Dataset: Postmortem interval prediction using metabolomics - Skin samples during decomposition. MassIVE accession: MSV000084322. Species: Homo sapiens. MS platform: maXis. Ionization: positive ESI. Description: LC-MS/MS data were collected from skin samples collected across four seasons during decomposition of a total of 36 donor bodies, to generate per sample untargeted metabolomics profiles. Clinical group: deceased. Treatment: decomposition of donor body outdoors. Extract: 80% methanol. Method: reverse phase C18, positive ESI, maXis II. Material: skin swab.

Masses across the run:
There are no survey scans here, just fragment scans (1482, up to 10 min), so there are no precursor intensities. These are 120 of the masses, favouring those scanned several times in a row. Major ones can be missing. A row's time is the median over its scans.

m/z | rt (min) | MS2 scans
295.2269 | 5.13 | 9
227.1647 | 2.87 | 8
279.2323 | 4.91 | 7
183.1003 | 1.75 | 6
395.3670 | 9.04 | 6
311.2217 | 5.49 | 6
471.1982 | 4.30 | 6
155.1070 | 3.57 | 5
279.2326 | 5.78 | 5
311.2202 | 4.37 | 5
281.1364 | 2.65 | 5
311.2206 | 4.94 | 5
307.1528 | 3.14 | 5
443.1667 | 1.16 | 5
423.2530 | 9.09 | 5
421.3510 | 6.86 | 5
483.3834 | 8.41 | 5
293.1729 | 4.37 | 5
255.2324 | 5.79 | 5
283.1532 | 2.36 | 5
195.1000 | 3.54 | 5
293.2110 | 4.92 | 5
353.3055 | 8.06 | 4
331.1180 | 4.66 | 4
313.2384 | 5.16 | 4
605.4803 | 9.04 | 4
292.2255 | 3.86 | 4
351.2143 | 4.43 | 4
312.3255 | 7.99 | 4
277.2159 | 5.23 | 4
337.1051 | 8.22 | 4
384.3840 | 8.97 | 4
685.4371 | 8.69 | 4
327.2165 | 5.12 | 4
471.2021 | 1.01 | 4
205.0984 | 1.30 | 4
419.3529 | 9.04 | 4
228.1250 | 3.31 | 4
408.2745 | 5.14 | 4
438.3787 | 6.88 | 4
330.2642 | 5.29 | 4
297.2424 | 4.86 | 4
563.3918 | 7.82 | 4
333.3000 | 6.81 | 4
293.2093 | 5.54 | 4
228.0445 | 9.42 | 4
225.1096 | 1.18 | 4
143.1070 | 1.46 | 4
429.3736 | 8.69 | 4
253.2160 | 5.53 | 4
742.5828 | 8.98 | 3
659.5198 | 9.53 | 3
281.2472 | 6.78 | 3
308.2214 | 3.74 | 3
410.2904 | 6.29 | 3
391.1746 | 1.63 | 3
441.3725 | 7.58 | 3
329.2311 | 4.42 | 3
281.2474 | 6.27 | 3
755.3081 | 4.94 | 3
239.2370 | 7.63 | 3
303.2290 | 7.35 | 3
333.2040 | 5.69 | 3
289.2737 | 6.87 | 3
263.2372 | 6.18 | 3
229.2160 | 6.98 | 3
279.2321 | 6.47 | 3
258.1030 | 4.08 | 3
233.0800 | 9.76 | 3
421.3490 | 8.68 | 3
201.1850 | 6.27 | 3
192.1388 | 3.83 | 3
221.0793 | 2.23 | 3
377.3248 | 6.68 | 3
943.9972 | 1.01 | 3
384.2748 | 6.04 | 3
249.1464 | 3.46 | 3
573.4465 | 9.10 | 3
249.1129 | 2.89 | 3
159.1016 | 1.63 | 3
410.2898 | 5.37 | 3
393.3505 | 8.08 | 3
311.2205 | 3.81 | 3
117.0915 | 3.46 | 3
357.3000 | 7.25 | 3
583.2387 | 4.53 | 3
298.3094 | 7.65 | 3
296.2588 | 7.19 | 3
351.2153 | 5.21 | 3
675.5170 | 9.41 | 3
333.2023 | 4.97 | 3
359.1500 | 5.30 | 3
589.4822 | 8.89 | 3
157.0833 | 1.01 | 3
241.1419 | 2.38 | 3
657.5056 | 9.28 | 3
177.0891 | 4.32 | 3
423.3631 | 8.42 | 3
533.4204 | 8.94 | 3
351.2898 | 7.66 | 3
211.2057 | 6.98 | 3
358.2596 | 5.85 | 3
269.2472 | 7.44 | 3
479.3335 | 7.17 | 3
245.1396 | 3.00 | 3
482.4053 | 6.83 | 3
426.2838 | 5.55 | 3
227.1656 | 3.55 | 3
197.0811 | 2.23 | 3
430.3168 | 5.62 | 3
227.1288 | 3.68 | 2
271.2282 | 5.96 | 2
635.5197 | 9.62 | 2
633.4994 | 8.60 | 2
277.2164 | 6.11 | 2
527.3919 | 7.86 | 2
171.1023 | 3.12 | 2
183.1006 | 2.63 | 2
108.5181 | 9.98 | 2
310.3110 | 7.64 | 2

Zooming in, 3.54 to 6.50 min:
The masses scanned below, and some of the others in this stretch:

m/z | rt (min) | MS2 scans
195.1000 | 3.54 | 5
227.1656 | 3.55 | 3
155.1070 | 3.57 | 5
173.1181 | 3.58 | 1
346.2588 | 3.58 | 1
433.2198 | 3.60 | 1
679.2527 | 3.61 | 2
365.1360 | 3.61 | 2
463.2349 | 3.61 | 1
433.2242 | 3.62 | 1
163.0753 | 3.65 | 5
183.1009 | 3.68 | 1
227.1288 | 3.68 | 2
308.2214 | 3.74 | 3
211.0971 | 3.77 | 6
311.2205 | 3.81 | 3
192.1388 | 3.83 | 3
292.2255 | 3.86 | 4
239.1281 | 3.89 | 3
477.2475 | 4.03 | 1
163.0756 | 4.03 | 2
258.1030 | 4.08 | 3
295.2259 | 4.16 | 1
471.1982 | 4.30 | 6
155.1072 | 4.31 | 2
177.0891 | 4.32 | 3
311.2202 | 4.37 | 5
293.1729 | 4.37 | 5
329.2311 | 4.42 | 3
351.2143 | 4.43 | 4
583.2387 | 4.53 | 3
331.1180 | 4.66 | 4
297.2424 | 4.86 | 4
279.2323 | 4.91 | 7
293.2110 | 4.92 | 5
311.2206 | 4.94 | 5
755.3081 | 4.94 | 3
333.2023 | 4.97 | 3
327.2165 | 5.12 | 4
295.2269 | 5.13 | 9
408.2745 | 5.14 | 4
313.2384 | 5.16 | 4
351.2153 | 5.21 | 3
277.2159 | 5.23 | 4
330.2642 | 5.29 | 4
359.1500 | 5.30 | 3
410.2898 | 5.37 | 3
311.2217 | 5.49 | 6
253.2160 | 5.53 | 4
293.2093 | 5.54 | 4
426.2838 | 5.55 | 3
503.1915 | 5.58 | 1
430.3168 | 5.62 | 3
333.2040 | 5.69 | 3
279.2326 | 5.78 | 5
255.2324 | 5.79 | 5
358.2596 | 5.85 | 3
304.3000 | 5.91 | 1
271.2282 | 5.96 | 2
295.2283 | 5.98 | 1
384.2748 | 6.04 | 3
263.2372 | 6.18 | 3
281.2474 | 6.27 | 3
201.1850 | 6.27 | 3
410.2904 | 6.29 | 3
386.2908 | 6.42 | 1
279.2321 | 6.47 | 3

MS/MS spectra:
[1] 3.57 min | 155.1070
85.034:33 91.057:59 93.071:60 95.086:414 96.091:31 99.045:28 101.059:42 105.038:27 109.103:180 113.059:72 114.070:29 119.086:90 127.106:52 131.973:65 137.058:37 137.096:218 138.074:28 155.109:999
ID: Losses from the precursor: 2 H2O to 119.086, C3H6 to 113.059, CH2O2 to 109.103, C2H4O2 to 95.086. Ranked ion formulas (unconfirmed): C9H15O2+ 0.93. If C9H15O2+: assigned ions: 137.096 C9H13O+, 119.086 C9H11+, 113.059 C6H9O2+, 109.103 C8H13+, 101.059 C5H9O2+, 99.045 C5H7O2+, 95.086 C7H11+, 93.071 C7H9+. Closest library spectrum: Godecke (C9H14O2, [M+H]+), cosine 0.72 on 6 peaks; too weak to name it.

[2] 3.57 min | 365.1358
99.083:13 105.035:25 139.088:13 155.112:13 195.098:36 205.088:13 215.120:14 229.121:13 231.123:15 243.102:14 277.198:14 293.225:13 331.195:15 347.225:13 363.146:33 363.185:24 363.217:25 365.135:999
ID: Best ion formula, uncertain: C20H22NaO5+. Another ion of the same compound would help confirm this.

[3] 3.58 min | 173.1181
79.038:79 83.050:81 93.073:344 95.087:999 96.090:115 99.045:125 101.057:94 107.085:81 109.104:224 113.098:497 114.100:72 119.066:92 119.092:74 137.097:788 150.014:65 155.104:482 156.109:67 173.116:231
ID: Likely formula C9H16O3 ([M+H]+, ion C9H17O3+). A better scan would help confirm this.
Peaks:
79.038 C2H7O3+
83.050 C5H7O+
95.087 C7H11+
99.045 C5H7O2+
107.085 C8H11+
113.098 C7H13O+
137.097 C9H13O+
173.116 C9H17O3+ precursor

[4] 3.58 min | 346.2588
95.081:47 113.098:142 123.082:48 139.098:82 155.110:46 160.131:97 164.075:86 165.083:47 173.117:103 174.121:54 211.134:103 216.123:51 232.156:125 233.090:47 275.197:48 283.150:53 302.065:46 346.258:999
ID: Best ion formula, uncertain: C18H36NO5+. A better scan would help confirm this.

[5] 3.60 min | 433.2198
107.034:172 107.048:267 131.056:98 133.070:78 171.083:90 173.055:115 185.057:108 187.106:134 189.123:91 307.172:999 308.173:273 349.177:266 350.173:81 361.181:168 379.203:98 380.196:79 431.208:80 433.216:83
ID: Likely formula C24H32O7 ([M+H]+, ion C24H33O7+). A better scan would help confirm this.
Peaks:
107.034 C3H7O4+
107.048 C7H7O+
307.172 C21H23O2+
349.177 C23H25O3+
361.181 C24H25O3+

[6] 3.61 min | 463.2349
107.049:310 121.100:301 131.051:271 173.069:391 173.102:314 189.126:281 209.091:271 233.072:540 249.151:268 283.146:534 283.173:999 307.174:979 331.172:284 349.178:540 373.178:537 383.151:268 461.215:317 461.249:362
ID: Best ion formula, uncertain: C25H35O8+. A better scan would help confirm this.

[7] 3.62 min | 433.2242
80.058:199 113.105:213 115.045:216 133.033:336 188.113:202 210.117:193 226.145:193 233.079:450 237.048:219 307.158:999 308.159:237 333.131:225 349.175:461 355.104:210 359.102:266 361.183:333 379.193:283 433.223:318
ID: Ion formula C24H33O7+; adduct and structure open. A better scan would help confirm this. Some main peaks are unassigned, so the spectrum may be mixed.

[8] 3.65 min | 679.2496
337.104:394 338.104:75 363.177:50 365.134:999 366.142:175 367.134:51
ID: Best ion formula, uncertain: C35H35N8O5S+. A better scan would help confirm this.
Chance of each structure for C35H34N8O5S [M+H]+:
[C-]#[N+]C(=Cc1cc2c(s1)-c1ccc(N(C)CCOC(=O)NCc3ccc(COc4nc(N)nc5nc[nH]c45)cc3)cc1C2(C)C)C(=O)OC, p=18%
COC(=O)C(C#N)=Cc1cc2c(s1)-c1ccc(N(C)CCOC(=O)NCc3ccc(COc4nc(N)nc5nc[nH]c45)cc3)cc1C2(C)C, p=10%
other, p=72%

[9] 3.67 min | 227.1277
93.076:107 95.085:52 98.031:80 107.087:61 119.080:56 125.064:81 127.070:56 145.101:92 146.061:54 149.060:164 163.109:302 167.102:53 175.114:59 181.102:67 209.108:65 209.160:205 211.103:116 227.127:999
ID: Ion formula C12H19O4+; adduct and structure open. A better scan would help confirm this.

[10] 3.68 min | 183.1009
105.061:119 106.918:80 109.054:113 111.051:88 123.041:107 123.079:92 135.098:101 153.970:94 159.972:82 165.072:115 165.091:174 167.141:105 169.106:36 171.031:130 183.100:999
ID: Best ion formula, uncertain: C10H15O3+.

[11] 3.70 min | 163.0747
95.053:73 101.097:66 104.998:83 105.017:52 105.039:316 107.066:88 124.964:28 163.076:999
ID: Ion formula C10H11O2+; adduct and structure open. A better scan would help confirm this.

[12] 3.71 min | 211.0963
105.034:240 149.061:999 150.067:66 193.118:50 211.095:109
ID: Likely 2-(2-Hydroxyethoxy)ethyl benzoate, O=C(OCCOCCO)c1ccccc1 (C11H14O4, [M+H]+). Class: Benzene and substituted derivatives.
Chance of each structure for C11H14O4 [M+H]+:
2-(2-Hydroxyethoxy)ethyl benzoate, O=C(OCCOCCO)c1ccccc1, p=73%
other, p=27%
Peaks:
105.034 C7H5O+ benzoyl
149.061 C9H9O2+ (*CCOC(=O)c1ccccc1)
211.095 C11H15O4+ precursor

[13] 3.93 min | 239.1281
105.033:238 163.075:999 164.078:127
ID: Likely formula C13H18O4 ([M+H]+, ion C13H19O4+).
Peaks:
105.033 C7H5O+
163.075 C10H11O2+

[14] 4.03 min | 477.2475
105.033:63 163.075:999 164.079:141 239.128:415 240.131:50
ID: Ion formula C26H37O8+; adduct and structure open.
Peaks:
105.033 C7H5O+
163.075 C10H11O2+
239.128 C13H19O4+

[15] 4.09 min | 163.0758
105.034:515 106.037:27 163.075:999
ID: Ion formula C10H11O2+; adduct and structure open.
Chance of each structure:
Allyl benzoate, C=CCOC(=O)c1ccccc1 as [M+H]+, p=38%
Benzoylacetone, CC(=O)CC(=O)c1ccccc1 as [M+H]+, p=11%
3-hydroxypropyl benzoate, O=C(OCCCO)c1ccccc1 as [M+H-H2O]+, p=6%
other, p=45%
Peaks:
105.034 C7H5O+
163.075 C10H11O2+ precursor

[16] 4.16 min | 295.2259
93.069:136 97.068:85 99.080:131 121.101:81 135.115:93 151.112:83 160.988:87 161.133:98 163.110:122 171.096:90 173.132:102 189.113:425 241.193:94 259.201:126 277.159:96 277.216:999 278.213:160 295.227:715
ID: Ion formula C18H31O3+; adduct and structure open. Class: Fatty Acyls.
Peaks:
93.069 C7H9+
99.080 C6H11O+
121.101 C9H13+
135.115 C10H15+
151.112 C10H15O+
161.133 C12H17+
163.110 C11H15O+
241.193 C18H25+
277.216 C18H29O2+
295.227 C18H31O3+ precursor

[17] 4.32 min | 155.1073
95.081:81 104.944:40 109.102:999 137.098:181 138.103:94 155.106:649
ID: Likely formula C9H14O2 ([M+H]+, ion C9H15O2+).
Chance of each structure for C9H14O2 [M+H]+:
2-nonen-4-olide, CCCCCC1C=CC(=O)O1, p=43%
2-butan-2-yl-2,3-dihydropyran-6-one, CCC(C)C1CC=CC(=O)O1, p=5%
2-butyl-3-methyl-2H-furan-5-one, CCCCC1OC(=O)C=C1C, p=3%
other, p=49%
Peaks:
109.102 C8H13+
137.098 C9H13O+
155.106 C9H15O2+ precursor

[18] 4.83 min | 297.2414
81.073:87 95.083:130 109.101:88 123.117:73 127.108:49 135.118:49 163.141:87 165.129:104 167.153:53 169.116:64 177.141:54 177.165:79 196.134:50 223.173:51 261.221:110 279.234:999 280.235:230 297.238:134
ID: Ion formula C18H33O3+; adduct and structure open.
Peaks:
109.101 C8H13+
123.117 C9H15+
135.118 C10H15+
165.129 C11H17O+
177.165 C13H21+
261.221 C18H29O+
279.234 C18H31O2+

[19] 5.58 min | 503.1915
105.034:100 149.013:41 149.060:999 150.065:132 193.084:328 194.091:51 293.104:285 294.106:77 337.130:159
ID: Likely formula C26H30O10 ([M+H]+, ion C26H31O10+).
Chance of each structure for C26H30O10 [M+H]+:
O=C(CCC(=O)OCCOCCOC(=O)c1ccccc1)OCCOCCOC(=O)c1ccccc1 (in silico), p=22%
other, p=78%
Peaks:
105.034 C7H5O+
149.060 C9H9O2+
193.084 C11H13O3+
293.104 C15H17O6+
337.130 C17H21O7+

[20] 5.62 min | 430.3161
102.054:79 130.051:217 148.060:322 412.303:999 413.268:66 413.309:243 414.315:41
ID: Likely formula C23H43NO6 ([M+H]+, ion C23H44NO6+).
Peaks:
102.054 C4H8NO2+
130.051 C5H8NO3+
148.060 C5H10NO4+
412.303 C23H42NO5+

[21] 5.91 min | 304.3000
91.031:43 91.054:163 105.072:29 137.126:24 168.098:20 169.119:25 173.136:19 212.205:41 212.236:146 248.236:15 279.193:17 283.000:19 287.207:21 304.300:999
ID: Ion formula C21H38N+; adduct and structure open.
Peaks:
91.054 C7H7+
212.236 C14H30N+
248.236 C17H30N+
304.300 C21H38N+ precursor

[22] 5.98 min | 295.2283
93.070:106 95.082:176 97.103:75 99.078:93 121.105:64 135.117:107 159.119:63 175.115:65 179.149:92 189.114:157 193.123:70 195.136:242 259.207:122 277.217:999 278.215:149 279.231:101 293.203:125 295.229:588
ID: Ion formula C18H31O3+; adduct and structure open.
Peaks:
93.070 C7H9+
135.117 C10H15+
193.123 C12H17O2+
259.207 C18H27O+
277.217 C18H29O2+
295.229 C18H31O3+ precursor

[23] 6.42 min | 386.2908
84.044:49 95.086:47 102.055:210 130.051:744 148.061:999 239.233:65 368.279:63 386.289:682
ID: [M+H]+ of C21H39NO5; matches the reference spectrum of CCCCCCCCCCCCCCCC(=O)NC(CCC(=O)O)C(=O)O. The spectrum does not place double bonds or branches.
Peaks:
84.044 C4H6NO+
95.086 C7H11+
102.055 C4H8NO2+
130.051 C5H8NO3+
148.061 C5H10NO4+
386.289 C21H40NO5+ precursor

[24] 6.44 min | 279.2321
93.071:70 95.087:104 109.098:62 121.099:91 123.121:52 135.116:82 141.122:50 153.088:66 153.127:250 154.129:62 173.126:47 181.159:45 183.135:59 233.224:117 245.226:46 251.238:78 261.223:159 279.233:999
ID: Ion formula C18H31O2+; adduct and structure open.
Peaks:
93.071 C7H9+
95.087 C7H11+
121.099 C9H13+
135.116 C10H15+
153.127 C10H17O+
181.159 C12H21O+
233.224 C17H29+
251.238 C17H31O+
261.223 C18H29O+
279.233 C18H31O2+ precursor

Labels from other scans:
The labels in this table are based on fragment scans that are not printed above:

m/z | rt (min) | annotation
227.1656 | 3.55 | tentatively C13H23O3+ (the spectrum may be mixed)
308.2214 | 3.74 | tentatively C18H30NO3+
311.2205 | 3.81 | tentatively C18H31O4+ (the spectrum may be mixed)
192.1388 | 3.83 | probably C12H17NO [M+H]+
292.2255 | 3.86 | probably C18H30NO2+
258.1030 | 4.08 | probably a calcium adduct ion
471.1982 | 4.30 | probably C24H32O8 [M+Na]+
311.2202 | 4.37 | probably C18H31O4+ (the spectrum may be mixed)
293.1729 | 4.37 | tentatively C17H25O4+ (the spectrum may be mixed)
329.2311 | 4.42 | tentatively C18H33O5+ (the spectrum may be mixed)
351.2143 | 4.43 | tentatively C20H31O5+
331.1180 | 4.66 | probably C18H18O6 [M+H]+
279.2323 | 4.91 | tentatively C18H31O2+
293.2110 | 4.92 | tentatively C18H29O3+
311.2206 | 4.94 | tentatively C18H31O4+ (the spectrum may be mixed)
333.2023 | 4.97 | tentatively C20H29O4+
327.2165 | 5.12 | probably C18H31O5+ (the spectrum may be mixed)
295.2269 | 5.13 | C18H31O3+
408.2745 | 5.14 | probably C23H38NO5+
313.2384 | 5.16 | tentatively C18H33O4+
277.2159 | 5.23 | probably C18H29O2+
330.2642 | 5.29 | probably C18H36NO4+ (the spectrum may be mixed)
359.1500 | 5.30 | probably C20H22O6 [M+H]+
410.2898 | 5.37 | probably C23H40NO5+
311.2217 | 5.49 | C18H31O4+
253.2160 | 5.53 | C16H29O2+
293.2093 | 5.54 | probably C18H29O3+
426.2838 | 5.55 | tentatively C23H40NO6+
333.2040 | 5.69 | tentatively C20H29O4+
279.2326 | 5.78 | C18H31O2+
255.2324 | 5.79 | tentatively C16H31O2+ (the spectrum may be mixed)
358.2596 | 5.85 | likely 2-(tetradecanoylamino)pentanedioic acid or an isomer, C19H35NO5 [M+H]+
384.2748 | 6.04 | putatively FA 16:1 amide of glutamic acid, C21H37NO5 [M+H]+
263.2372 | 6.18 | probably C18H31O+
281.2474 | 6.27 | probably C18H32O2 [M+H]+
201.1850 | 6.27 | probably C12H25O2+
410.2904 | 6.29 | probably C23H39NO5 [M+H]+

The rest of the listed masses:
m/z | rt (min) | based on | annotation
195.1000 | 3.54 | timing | probably [M+Na]+ of the molecule that gives 173.1181 (C9H16O3)
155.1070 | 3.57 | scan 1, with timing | probably [M+H-H2O]+ of the molecule that gives 173.1181 (C9H16O3)
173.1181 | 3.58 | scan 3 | probably C9H16O3 [M+H]+
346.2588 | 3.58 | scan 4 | tentatively C18H36NO5+
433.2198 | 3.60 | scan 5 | probably C24H32O7 [M+H]+
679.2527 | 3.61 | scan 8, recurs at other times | tentatively C35H35N8O5S+ (perhaps background, or a peak's tail)
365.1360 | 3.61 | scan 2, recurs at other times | tentatively C20H22NaO5+ (perhaps background, or a peak's tail)
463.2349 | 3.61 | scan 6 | tentatively C25H35O8+
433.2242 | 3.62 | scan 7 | probably C24H33O7+ (the spectrum may be mixed)
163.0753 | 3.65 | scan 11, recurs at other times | probably C10H11O2+ (perhaps background, or a peak's tail)
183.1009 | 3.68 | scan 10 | tentatively C10H15O3+
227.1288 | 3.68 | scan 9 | probably C12H19O4+
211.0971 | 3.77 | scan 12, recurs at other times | likely 2-(2-Hydroxyethoxy)ethyl benzoate, C11H14O4 [M+H]+, usually a lab contaminant (perhaps background, or a peak's tail)
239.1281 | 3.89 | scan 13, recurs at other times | probably C13H18O4 [M+H]+ (perhaps background, or a peak's tail)
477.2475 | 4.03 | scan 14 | C26H37O8+
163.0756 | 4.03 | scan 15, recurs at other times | C10H11O2+ (perhaps background, or a peak's tail)
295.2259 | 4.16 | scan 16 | C18H31O3+
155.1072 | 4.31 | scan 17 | probably C9H14O2 [M+H]+
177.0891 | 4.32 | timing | probably [M+Na]+ of the molecule that gives 155.1072 (C9H14O2)
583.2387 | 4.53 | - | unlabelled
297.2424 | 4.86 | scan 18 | C18H33O3+
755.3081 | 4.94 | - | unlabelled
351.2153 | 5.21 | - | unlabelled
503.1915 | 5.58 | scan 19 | probably C26H30O10 [M+H]+
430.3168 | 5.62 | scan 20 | probably C23H43NO6 [M+H]+
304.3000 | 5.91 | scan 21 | C21H38N+
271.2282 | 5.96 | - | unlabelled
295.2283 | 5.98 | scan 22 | C18H31O3+
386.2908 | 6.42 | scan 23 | putatively CCCCCCCCCCCCCCCC(=O)NC(CCC(=O)O)C(=O)O or an isomer, C21H39NO5 [M+H]+
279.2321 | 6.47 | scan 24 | C18H31O2+

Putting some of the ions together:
- At 3.58 min, 3 masses probably come from one molecule, C9H16O3: 173.1181 [M+H]+, 195.1000 [M+Na]+ and 155.1070 [M+H-H2O]+.
- At 4.31 min, 2 masses probably come from one molecule, C9H14O2: 155.1072 [M+H]+ and 177.0891 [M+Na]+.